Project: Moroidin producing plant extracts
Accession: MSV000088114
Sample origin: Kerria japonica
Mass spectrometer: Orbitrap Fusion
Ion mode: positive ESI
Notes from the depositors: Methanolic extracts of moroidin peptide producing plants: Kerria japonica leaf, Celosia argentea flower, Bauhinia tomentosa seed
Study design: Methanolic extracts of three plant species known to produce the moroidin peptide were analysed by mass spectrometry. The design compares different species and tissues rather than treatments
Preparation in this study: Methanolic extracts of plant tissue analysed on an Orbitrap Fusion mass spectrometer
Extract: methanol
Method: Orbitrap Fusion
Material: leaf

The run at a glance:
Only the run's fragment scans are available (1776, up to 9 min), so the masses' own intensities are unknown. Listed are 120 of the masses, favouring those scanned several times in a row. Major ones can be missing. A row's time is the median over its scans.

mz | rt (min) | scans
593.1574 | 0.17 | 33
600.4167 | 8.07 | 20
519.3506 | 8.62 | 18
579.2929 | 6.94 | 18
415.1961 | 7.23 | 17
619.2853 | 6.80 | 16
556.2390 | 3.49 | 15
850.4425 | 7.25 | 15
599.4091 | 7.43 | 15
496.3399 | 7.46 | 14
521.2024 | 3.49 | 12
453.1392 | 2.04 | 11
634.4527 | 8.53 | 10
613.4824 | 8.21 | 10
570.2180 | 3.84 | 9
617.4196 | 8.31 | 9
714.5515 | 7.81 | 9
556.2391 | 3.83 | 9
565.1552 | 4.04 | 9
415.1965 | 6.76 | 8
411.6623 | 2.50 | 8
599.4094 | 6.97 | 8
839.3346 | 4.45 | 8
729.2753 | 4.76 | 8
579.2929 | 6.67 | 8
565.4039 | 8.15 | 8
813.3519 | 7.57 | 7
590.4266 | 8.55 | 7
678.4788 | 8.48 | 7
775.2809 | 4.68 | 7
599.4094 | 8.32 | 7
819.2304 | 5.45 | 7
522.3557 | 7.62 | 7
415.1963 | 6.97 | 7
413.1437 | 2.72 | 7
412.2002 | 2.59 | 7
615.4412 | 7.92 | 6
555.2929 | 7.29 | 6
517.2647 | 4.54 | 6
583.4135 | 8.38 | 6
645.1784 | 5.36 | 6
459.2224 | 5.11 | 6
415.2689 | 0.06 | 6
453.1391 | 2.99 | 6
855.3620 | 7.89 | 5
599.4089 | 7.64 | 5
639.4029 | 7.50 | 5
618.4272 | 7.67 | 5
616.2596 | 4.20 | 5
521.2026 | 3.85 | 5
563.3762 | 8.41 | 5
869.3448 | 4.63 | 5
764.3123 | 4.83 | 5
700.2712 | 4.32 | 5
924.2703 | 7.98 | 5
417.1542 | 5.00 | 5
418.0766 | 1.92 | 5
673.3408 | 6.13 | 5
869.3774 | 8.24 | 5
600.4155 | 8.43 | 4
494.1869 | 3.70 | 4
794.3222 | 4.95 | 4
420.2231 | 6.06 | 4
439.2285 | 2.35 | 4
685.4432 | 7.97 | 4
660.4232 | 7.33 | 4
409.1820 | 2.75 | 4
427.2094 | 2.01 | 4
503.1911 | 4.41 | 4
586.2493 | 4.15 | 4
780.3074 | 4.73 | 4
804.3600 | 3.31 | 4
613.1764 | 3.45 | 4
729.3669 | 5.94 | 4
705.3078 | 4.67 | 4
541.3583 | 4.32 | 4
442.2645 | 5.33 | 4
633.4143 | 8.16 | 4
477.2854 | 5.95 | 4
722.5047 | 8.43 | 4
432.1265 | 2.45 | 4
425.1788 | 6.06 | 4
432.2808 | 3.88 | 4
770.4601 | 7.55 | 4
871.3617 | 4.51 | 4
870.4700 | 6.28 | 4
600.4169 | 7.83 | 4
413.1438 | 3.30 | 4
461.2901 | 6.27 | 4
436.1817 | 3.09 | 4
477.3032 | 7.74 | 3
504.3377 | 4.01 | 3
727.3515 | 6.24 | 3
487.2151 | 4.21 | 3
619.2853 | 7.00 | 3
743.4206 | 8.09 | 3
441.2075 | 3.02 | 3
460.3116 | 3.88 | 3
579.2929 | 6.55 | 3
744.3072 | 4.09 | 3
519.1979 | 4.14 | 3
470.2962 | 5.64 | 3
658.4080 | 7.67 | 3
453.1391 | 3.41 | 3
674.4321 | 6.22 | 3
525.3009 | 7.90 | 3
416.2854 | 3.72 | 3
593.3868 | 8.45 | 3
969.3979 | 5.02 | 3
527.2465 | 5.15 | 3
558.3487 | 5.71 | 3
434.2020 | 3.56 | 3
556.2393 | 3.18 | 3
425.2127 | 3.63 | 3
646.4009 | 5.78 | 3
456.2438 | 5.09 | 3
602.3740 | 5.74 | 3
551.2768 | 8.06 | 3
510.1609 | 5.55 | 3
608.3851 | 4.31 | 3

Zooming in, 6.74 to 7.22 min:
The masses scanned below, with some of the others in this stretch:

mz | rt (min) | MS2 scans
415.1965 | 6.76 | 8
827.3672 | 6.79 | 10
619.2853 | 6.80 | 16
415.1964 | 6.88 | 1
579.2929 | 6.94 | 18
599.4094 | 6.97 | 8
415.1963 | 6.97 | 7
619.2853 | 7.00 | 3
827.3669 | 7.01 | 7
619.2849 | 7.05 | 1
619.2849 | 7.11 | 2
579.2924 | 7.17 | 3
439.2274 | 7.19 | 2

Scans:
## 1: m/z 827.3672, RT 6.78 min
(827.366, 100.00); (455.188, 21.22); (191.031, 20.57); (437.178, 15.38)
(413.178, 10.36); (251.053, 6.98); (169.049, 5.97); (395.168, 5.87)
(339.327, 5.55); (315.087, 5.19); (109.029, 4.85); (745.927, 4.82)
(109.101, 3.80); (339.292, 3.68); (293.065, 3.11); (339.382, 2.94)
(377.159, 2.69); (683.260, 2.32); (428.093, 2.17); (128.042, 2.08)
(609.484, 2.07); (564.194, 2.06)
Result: Ion C38H60NaO18+, likely [M+Na]+ of C38H60O18; structure open.
Fragment ions:
- 109.029: C6H5O2+
- 109.101: C8H13+
- 169.049: C8H9O4+
- 191.031: C8H8NaO4+
- 251.053: C10H12NaO6+
- 293.065: C14H13O7+
- 315.087: C17H15O6+
- 377.159: C20H25O7+
- 395.168: C18H28NaO8+
- 413.178: C18H30NaO9+
- 428.093: C16H21NaO12+•
- 437.178: C20H30NaO9+
- 455.188: C20H32NaO10+
- 827.366: precursor

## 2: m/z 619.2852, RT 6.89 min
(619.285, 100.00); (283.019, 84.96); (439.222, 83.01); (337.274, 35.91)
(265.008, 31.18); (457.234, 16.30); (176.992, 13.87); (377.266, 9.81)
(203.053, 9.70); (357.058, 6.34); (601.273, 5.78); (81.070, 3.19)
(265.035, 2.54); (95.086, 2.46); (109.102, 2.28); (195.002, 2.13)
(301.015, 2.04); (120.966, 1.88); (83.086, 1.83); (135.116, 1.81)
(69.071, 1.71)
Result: A weak lead: LPI 18:2, C27H49O12P, [M+Na]+.
Fragment ions:
- 176.992: C3H7NaO5P+
- 203.053: C6H12NaO6+
- 265.008: C6H11NaO8P+
- 283.019: C6H13NaO9P+
- 337.274: C21H37O3+
- 357.058: C11H18O11P+
- 377.266: C21H38NaO4+
- 439.222: C21H37NaO6P+
- 619.285: precursor

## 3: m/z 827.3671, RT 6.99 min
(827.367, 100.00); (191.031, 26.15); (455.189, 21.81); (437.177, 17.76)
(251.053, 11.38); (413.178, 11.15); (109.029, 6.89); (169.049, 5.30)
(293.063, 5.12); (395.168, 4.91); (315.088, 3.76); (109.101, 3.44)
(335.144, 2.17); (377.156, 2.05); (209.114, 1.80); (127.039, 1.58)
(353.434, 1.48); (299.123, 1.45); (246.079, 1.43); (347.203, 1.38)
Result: Ion C38H60NaO18+, likely [M+Na]+ of C38H60O18; structure open.
Fragment ions:
- 109.029: C6H5O2+
- 109.101: C8H13+
- 127.039: C6H7O3+
- 169.049: C8H9O4+
- 191.031: C8H8NaO4+
- 209.114: C10H18NaO3+
- 251.053: C10H12NaO6+
- 293.063: C12H14NaO7+
- 335.144: C25H19O+
- 377.156: C18H26NaO7+
- 395.168: C18H28NaO8+
- 413.178: C18H30NaO9+
- 437.177: C20H30NaO9+
- 455.189: C20H32NaO10+
- 827.367: precursor

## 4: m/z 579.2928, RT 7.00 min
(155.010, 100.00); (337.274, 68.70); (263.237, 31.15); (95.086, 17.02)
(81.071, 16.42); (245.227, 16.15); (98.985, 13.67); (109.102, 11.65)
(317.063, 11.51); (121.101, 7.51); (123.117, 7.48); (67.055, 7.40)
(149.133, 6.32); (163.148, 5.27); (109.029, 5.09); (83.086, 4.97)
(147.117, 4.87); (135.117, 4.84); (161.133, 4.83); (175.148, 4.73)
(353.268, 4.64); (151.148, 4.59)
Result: Tentative composition C27H48O11P+.
Fragment ions:
- 67.055: C5H7+
- 81.071: C6H9+
- 83.086: C6H11+
- 95.086: C7H11+
- 98.985: H4O4P+
- 109.029: C6H5O2+
- 109.102: C8H13+
- 121.101: C9H13+
- 123.117: C9H15+
- 135.117: C10H15+
- 147.117: C11H15+
- 149.133: C11H17+
- 151.148: C11H19+
- 155.010: C3H8O5P+
- 161.133: C12H17+
- 163.148: C12H19+
- 175.148: C13H19+
- 245.227: C18H29+
- 263.237: C18H31O+
- 317.063: C9H18O10P+
- 337.274: C21H37O3+

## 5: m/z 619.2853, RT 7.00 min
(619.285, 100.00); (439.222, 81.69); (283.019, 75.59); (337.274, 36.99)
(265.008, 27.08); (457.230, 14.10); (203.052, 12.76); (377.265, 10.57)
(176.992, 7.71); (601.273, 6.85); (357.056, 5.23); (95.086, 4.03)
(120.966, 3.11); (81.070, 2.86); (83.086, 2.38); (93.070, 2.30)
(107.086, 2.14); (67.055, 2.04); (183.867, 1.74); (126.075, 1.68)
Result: A weak lead: LPI 18:2, C27H49O12P, [M+Na]+.
Fragment ions:
- 95.086: C7H11+
- 176.992: C3H7NaO5P+
- 203.052: C6H12NaO6+
- 265.008: C6H11NaO8P+
- 283.019: C6H13NaO9P+
- 337.274: C21H37O3+
- 357.056: C9H19NaO11P+
- 439.222: C21H37NaO6P+
- 619.285: precursor

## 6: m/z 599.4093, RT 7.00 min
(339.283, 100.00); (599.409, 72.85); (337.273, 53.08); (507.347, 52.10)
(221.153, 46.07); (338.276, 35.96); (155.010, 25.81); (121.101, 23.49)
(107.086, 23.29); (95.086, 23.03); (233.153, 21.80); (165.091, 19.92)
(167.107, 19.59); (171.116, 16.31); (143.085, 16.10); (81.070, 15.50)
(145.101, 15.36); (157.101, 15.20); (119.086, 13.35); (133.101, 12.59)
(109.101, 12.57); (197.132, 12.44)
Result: Tentative composition C40H55O4+. The call may need more than this one scan.
Fragment ions:
- 81.070: C6H9+
- 95.086: C7H11+
- 107.086: C8H11+
- 109.101: C8H13+
- 119.086: C9H11+
- 121.101: C9H13+
- 133.101: C10H13+
- 143.085: C11H11+
- 145.101: C11H13+
- 157.101: C12H13+
- 165.091: C10H13O2+
- 167.107: C10H15O2+
- 171.116: C13H15+
- 197.132: C15H17+
- 221.153: C14H21O2+
- 233.153: C15H21O2+
- 337.273: C21H37O3+
- 507.347: C33H47O4+ (C7H8 lost)
- 599.409: precursor

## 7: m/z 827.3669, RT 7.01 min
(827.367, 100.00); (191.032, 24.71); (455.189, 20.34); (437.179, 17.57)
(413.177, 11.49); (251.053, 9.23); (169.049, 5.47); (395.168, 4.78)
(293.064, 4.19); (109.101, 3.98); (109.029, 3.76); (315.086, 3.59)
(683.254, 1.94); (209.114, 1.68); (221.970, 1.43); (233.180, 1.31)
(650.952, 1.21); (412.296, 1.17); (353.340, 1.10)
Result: Ion C38H60NaO18+, likely [M+Na]+ of C38H60O18; structure open.
Fragment ions:
- 109.029: C6H5O2+
- 109.101: C8H13+
- 169.049: C8H9O4+
- 191.032: C8H8NaO4+
- 251.053: C10H12NaO6+
- 293.064: C12H14NaO7+
- 315.086: C17H15O6+
- 395.168: C18H28NaO8+
- 413.177: C18H30NaO9+
- 437.179: C20H30NaO9+
- 455.189: C20H32NaO10+
- 683.254: C30H44NaO16+
- 827.367: precursor

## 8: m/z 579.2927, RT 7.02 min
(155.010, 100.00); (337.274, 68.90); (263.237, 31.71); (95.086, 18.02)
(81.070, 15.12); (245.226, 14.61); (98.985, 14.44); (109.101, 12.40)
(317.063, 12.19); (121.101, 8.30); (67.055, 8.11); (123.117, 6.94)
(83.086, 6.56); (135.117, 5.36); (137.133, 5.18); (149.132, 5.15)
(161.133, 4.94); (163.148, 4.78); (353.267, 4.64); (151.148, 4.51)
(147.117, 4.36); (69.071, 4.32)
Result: Tentative composition C27H48O11P+.
Fragment ions:
- 67.055: C5H7+
- 69.071: C5H9+
- 81.070: C6H9+
- 83.086: C6H11+
- 95.086: C7H11+
- 98.985: H4O4P+
- 109.101: C8H13+
- 121.101: C9H13+
- 123.117: C9H15+
- 135.117: C10H15+
- 137.133: C10H17+
- 147.117: C11H15+
- 149.132: C11H17+
- 151.148: C11H19+
- 155.010: C3H8O5P+
- 161.133: C12H17+
- 163.148: C12H19+
- 245.226: C18H29+
- 263.237: C18H31O+
- 317.063: C9H18O10P+
- 337.274: C21H37O3+

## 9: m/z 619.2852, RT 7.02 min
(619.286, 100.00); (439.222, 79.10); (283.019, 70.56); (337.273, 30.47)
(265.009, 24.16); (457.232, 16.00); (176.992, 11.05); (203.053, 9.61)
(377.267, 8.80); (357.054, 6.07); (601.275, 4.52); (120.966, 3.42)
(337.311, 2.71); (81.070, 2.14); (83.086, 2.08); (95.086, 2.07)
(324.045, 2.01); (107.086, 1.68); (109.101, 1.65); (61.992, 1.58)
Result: A weak lead: LPI 18:2, C27H49O12P, [M+Na]+.
Fragment ions:
- 176.992: C3H7NaO5P+
- 203.053: C6H12NaO6+
- 265.009: C6H11NaO8P+
- 283.019: C6H13NaO9P+
- 337.273: C21H37O3+
- 377.267: C21H38NaO4+
- 439.222: C21H37NaO6P+
- 457.232: C21H39NaO7P+
- 601.275: C27H47NaO11P+ (H2O lost)
- 619.286: precursor

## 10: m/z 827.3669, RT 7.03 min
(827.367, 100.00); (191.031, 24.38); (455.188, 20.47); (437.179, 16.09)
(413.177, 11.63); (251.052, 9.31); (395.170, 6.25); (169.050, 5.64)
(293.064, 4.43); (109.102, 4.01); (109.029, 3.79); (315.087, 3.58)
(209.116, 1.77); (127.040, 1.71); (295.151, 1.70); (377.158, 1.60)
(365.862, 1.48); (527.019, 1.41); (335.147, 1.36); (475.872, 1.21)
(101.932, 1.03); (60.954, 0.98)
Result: Ion C38H60NaO18+, likely [M+Na]+ of C38H60O18; structure open.
Fragment ions:
- 109.029: C6H5O2+
- 109.102: C8H13+
- 127.040: C6H7O3+
- 169.050: C8H9O4+
- 191.031: C8H8NaO4+
- 209.116: C10H18NaO3+
- 251.052: C10H12NaO6+
- 293.064: C12H14NaO7+
- 295.151: C14H24NaO5+
- 315.087: C17H15O6+
- 335.147: C16H24NaO6+
- 377.158: C18H26NaO7+
- 395.170: C20H27O8+
- 437.179: C20H30NaO9+
- 455.188: C20H32NaO10+
- 827.367: precursor

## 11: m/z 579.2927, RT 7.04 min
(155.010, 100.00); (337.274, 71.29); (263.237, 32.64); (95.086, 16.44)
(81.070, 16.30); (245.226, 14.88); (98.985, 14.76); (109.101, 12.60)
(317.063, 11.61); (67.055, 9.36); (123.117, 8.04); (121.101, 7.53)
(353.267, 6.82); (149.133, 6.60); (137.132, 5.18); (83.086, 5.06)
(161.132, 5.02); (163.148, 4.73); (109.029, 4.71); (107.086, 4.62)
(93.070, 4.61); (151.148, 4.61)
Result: Tentative composition C27H48O11P+.
Fragment ions:
- 67.055: C5H7+
- 81.070: C6H9+
- 83.086: C6H11+
- 93.070: C7H9+
- 95.086: C7H11+
- 98.985: H4O4P+
- 107.086: C8H11+
- 109.029: C6H5O2+
- 109.101: C8H13+
- 121.101: C9H13+
- 123.117: C9H15+
- 137.132: C10H17+
- 149.133: C11H17+
- 151.148: C11H19+
- 155.010: C3H8O5P+
- 161.132: C12H17+
- 163.148: C12H19+
- 245.226: C18H29+
- 263.237: C18H31O+
- 317.063: C9H18O10P+
- 337.274: C21H37O3+

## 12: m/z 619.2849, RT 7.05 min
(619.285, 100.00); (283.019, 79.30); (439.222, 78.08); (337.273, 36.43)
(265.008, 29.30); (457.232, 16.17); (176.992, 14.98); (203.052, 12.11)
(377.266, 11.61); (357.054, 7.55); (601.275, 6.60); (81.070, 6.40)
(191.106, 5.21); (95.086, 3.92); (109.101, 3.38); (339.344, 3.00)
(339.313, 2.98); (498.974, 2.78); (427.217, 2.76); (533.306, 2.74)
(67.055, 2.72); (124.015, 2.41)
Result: A weak lead: LPI 18:2, C27H49O12P, [M+Na]+.
Fragment ions:
- 81.070: C6H9+
- 95.086: C7H11+
- 109.101: C8H13+
- 176.992: C3H7NaO5P+
- 191.106: C12H15O2+
- 203.052: C6H12NaO6+
- 265.008: C6H11NaO8P+
- 283.019: C6H13NaO9P+
- 337.273: C21H37O3+
- 377.266: C21H38NaO4+
- 439.222: C21H37NaO6P+
- 457.232: C21H39NaO7P+
- 601.275: C27H47NaO11P+ (H2O lost)
- 619.285: precursor

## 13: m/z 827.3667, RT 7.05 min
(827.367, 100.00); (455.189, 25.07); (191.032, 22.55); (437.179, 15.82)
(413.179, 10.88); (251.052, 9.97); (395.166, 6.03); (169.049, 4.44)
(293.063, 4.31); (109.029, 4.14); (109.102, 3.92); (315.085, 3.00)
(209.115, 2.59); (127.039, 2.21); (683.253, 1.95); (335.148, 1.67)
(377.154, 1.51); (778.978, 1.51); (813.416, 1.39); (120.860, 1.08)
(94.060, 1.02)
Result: Ion C38H60NaO18+, likely [M+Na]+ of C38H60O18; structure open.
Fragment ions:
- 109.029: C6H5O2+
- 109.102: C8H13+
- 127.039: C6H7O3+
- 169.049: C8H9O4+
- 191.032: C8H8NaO4+
- 209.115: C10H18NaO3+
- 293.063: C12H14NaO7+
- 335.148: C18H23O6+
- 377.154: C27H21O2+
- 413.179: C18H30NaO9+
- 437.179: C20H30NaO9+
- 455.189: C20H32NaO10+
- 683.253: C30H44NaO16+
- 827.367: precursor

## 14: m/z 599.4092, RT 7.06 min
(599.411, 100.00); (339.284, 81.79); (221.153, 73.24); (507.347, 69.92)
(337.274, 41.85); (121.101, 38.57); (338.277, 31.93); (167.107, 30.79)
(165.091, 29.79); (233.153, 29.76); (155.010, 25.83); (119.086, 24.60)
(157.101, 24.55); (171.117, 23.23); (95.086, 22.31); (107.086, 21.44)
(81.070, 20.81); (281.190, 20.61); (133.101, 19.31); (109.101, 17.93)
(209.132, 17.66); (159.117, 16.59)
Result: Tentative composition C40H55O4+. The call may need more than this one scan.
Fragment ions:
- 81.070: C6H9+
- 95.086: C7H11+
- 107.086: C8H11+
- 109.101: C8H13+
- 119.086: C9H11+
- 121.101: C9H13+
- 133.101: C10H13+
- 157.101: C12H13+
- 159.117: C12H15+
- 165.091: C10H13O2+
- 167.107: C10H15O2+
- 171.117: C13H15+
- 209.132: C16H17+
- 221.153: C14H21O2+
- 233.153: C15H21O2+
- 281.190: C20H25O+
- 337.274: C21H37O3+
- 507.347: C33H47O4+ (C7H8 lost)
- 599.411: precursor

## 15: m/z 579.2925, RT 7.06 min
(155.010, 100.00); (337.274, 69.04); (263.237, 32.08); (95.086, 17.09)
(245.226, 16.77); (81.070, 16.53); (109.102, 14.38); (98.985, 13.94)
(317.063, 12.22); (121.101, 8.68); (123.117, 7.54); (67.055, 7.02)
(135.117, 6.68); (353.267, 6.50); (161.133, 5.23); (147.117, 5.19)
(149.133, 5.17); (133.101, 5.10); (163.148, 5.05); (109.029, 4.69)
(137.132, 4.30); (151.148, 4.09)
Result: Tentative composition C27H48O11P+. Class: Glycerophospholipids.
Fragment ions:
- 67.055: C5H7+
- 81.070: C6H9+
- 95.086: C7H11+
- 98.985: H4O4P+
- 109.029: C6H5O2+
- 109.102: C8H13+
- 121.101: C9H13+
- 123.117: C9H15+
- 133.101: C10H13+
- 135.117: C10H15+
- 137.132: C10H17+
- 147.117: C11H15+
- 149.133: C11H17+
- 151.148: C11H19+
- 155.010: C3H8O5P+
- 161.133: C12H17+
- 163.148: C12H19+
- 245.226: C18H29+
- 263.237: C18H31O+
- 317.063: C9H18O10P+
- 337.274: C21H37O3+

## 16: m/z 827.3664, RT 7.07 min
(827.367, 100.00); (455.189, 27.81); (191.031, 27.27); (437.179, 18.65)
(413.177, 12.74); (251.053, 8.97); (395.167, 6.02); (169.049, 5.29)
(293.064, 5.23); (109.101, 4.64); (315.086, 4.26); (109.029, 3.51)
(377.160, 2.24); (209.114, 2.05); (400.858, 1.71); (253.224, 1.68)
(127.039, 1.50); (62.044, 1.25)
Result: Ion C38H60NaO18+, likely [M+Na]+ of C38H60O18; structure open.
Fragment ions:
- 109.029: C6H5O2+
- 109.101: C8H13+
- 127.039: C6H7O3+
- 169.049: C8H9O4+
- 191.031: C8H8NaO4+
- 209.114: C10H18NaO3+
- 251.053: C10H12NaO6+
- 293.064: C12H14NaO7+
- 315.086: C17H15O6+
- 377.160: C20H25O7+
- 437.179: C20H30NaO9+
- 455.189: C20H32NaO10+
- 827.367: precursor

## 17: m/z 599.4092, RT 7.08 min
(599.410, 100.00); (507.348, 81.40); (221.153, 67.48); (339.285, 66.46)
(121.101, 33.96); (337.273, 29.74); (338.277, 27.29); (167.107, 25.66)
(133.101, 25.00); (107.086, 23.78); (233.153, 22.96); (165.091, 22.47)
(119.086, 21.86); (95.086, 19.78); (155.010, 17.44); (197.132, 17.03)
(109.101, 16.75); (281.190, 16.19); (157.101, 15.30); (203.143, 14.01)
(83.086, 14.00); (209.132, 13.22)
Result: Tentative composition C40H55O4+. The call may need more than this one scan.
Fragment ions:
- 83.086: C6H11+
- 95.086: C7H11+
- 107.086: C8H11+
- 109.101: C8H13+
- 119.086: C9H11+
- 121.101: C9H13+
- 133.101: C10H13+
- 157.101: C12H13+
- 165.091: C10H13O2+
- 167.107: C10H15O2+
- 197.132: C15H17+
- 203.143: C14H19O+
- 209.132: C16H17+
- 221.153: C14H21O2+
- 233.153: C15H21O2+
- 281.190: C20H25O+
- 337.273: C21H37O3+
- 507.348: C33H47O4+ (C7H8 lost)
- 599.410: precursor

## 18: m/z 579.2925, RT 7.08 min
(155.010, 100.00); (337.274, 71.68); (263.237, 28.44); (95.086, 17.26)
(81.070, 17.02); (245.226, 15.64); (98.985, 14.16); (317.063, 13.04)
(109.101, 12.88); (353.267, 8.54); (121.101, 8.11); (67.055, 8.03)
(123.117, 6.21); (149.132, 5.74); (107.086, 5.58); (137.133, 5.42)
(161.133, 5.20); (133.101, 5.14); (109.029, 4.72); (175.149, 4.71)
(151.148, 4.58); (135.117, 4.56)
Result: Tentative composition C27H48O11P+. Class: Glycerophospholipids.
Fragment ions:
- 67.055: C5H7+
- 81.070: C6H9+
- 95.086: C7H11+
- 98.985: H4O4P+
- 107.086: C8H11+
- 109.029: C6H5O2+
- 109.101: C8H13+
- 121.101: C9H13+
- 123.117: C9H15+
- 133.101: C10H13+
- 135.117: C10H15+
- 137.133: C10H17+
- 149.132: C11H17+
- 151.148: C11H19+
- 155.010: C3H8O5P+
- 161.133: C12H17+
- 175.149: C13H19+
- 245.226: C18H29+
- 263.237: C18H31O+
- 317.063: C9H18O10P+
- 337.274: C21H37O3+

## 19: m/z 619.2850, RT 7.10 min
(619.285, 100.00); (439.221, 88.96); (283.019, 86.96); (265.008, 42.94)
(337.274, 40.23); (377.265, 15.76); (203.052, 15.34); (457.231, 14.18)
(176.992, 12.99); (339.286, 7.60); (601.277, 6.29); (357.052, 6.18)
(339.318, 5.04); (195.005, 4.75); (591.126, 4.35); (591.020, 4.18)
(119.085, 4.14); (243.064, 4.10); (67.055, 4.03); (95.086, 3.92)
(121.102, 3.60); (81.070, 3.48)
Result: A weak lead: LPI 18:2, C27H49O12P, [M+Na]+.
Fragment ions:
- 67.055: C5H7+
- 95.086: C7H11+
- 119.085: C9H11+
- 121.102: C9H13+
- 176.992: C3H7NaO5P+
- 203.052: C6H12NaO6+
- 243.064: C14H11O4+
- 265.008: C6H11NaO8P+
- 283.019: C6H13NaO9P+
- 337.274: C21H37O3+
- 439.221: C21H37NaO6P+
- 601.277: C27H47NaO11P+ (H2O lost)
- 619.285: precursor

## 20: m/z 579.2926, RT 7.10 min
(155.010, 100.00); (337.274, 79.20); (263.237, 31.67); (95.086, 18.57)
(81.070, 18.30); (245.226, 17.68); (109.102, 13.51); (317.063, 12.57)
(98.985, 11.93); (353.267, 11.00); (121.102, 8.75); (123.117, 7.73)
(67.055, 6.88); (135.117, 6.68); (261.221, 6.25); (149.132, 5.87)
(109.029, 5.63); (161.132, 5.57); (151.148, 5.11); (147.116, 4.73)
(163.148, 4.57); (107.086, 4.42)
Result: Tentative composition C27H48O11P+.
Fragment ions:
- 67.055: C5H7+
- 81.070: C6H9+
- 95.086: C7H11+
- 98.985: H4O4P+
- 107.086: C8H11+
- 109.029: C6H5O2+
- 109.102: C8H13+
- 121.102: C9H13+
- 123.117: C9H15+
- 135.117: C10H15+
- 147.116: C11H15+
- 149.132: C11H17+
- 151.148: C11H19+
- 155.010: C3H8O5P+
- 161.132: C12H17+
- 163.148: C12H19+
- 245.226: C18H29+
- 261.221: C18H29O+
- 263.237: C18H31O+
- 317.063: C9H18O10P+
- 337.274: C21H37O3+

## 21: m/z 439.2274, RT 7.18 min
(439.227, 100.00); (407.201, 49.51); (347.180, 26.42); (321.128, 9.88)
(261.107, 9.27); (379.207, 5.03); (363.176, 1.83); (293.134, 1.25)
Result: Neutral losses: CH4O to 407.201, C2H4O2 to 379.207. No formula scored well. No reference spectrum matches.

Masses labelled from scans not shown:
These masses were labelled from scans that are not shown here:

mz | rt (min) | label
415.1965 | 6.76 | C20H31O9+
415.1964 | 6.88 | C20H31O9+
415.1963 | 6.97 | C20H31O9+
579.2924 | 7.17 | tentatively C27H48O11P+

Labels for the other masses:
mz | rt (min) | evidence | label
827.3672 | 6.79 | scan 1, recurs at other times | probably C38H60O18 [M+Na]+ (perhaps background, or a peak's tail)
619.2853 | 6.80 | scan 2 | tentatively LPI 18:2, C27H49O12P [M+Na]+
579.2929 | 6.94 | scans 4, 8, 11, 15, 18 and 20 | tentatively C27H48O11P+
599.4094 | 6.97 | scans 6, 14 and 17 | tentatively C40H55O4+
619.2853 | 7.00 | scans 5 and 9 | tentatively LPI 18:2, C27H49O12P [M+Na]+
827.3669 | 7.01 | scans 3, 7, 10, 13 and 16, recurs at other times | probably C38H60O18 [M+Na]+ (perhaps background, or a peak's tail)
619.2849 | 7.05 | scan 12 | tentatively LPI 18:2, C27H49O12P [M+Na]+
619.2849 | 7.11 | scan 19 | tentatively LPI 18:2, C27H49O12P [M+Na]+
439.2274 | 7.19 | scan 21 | no label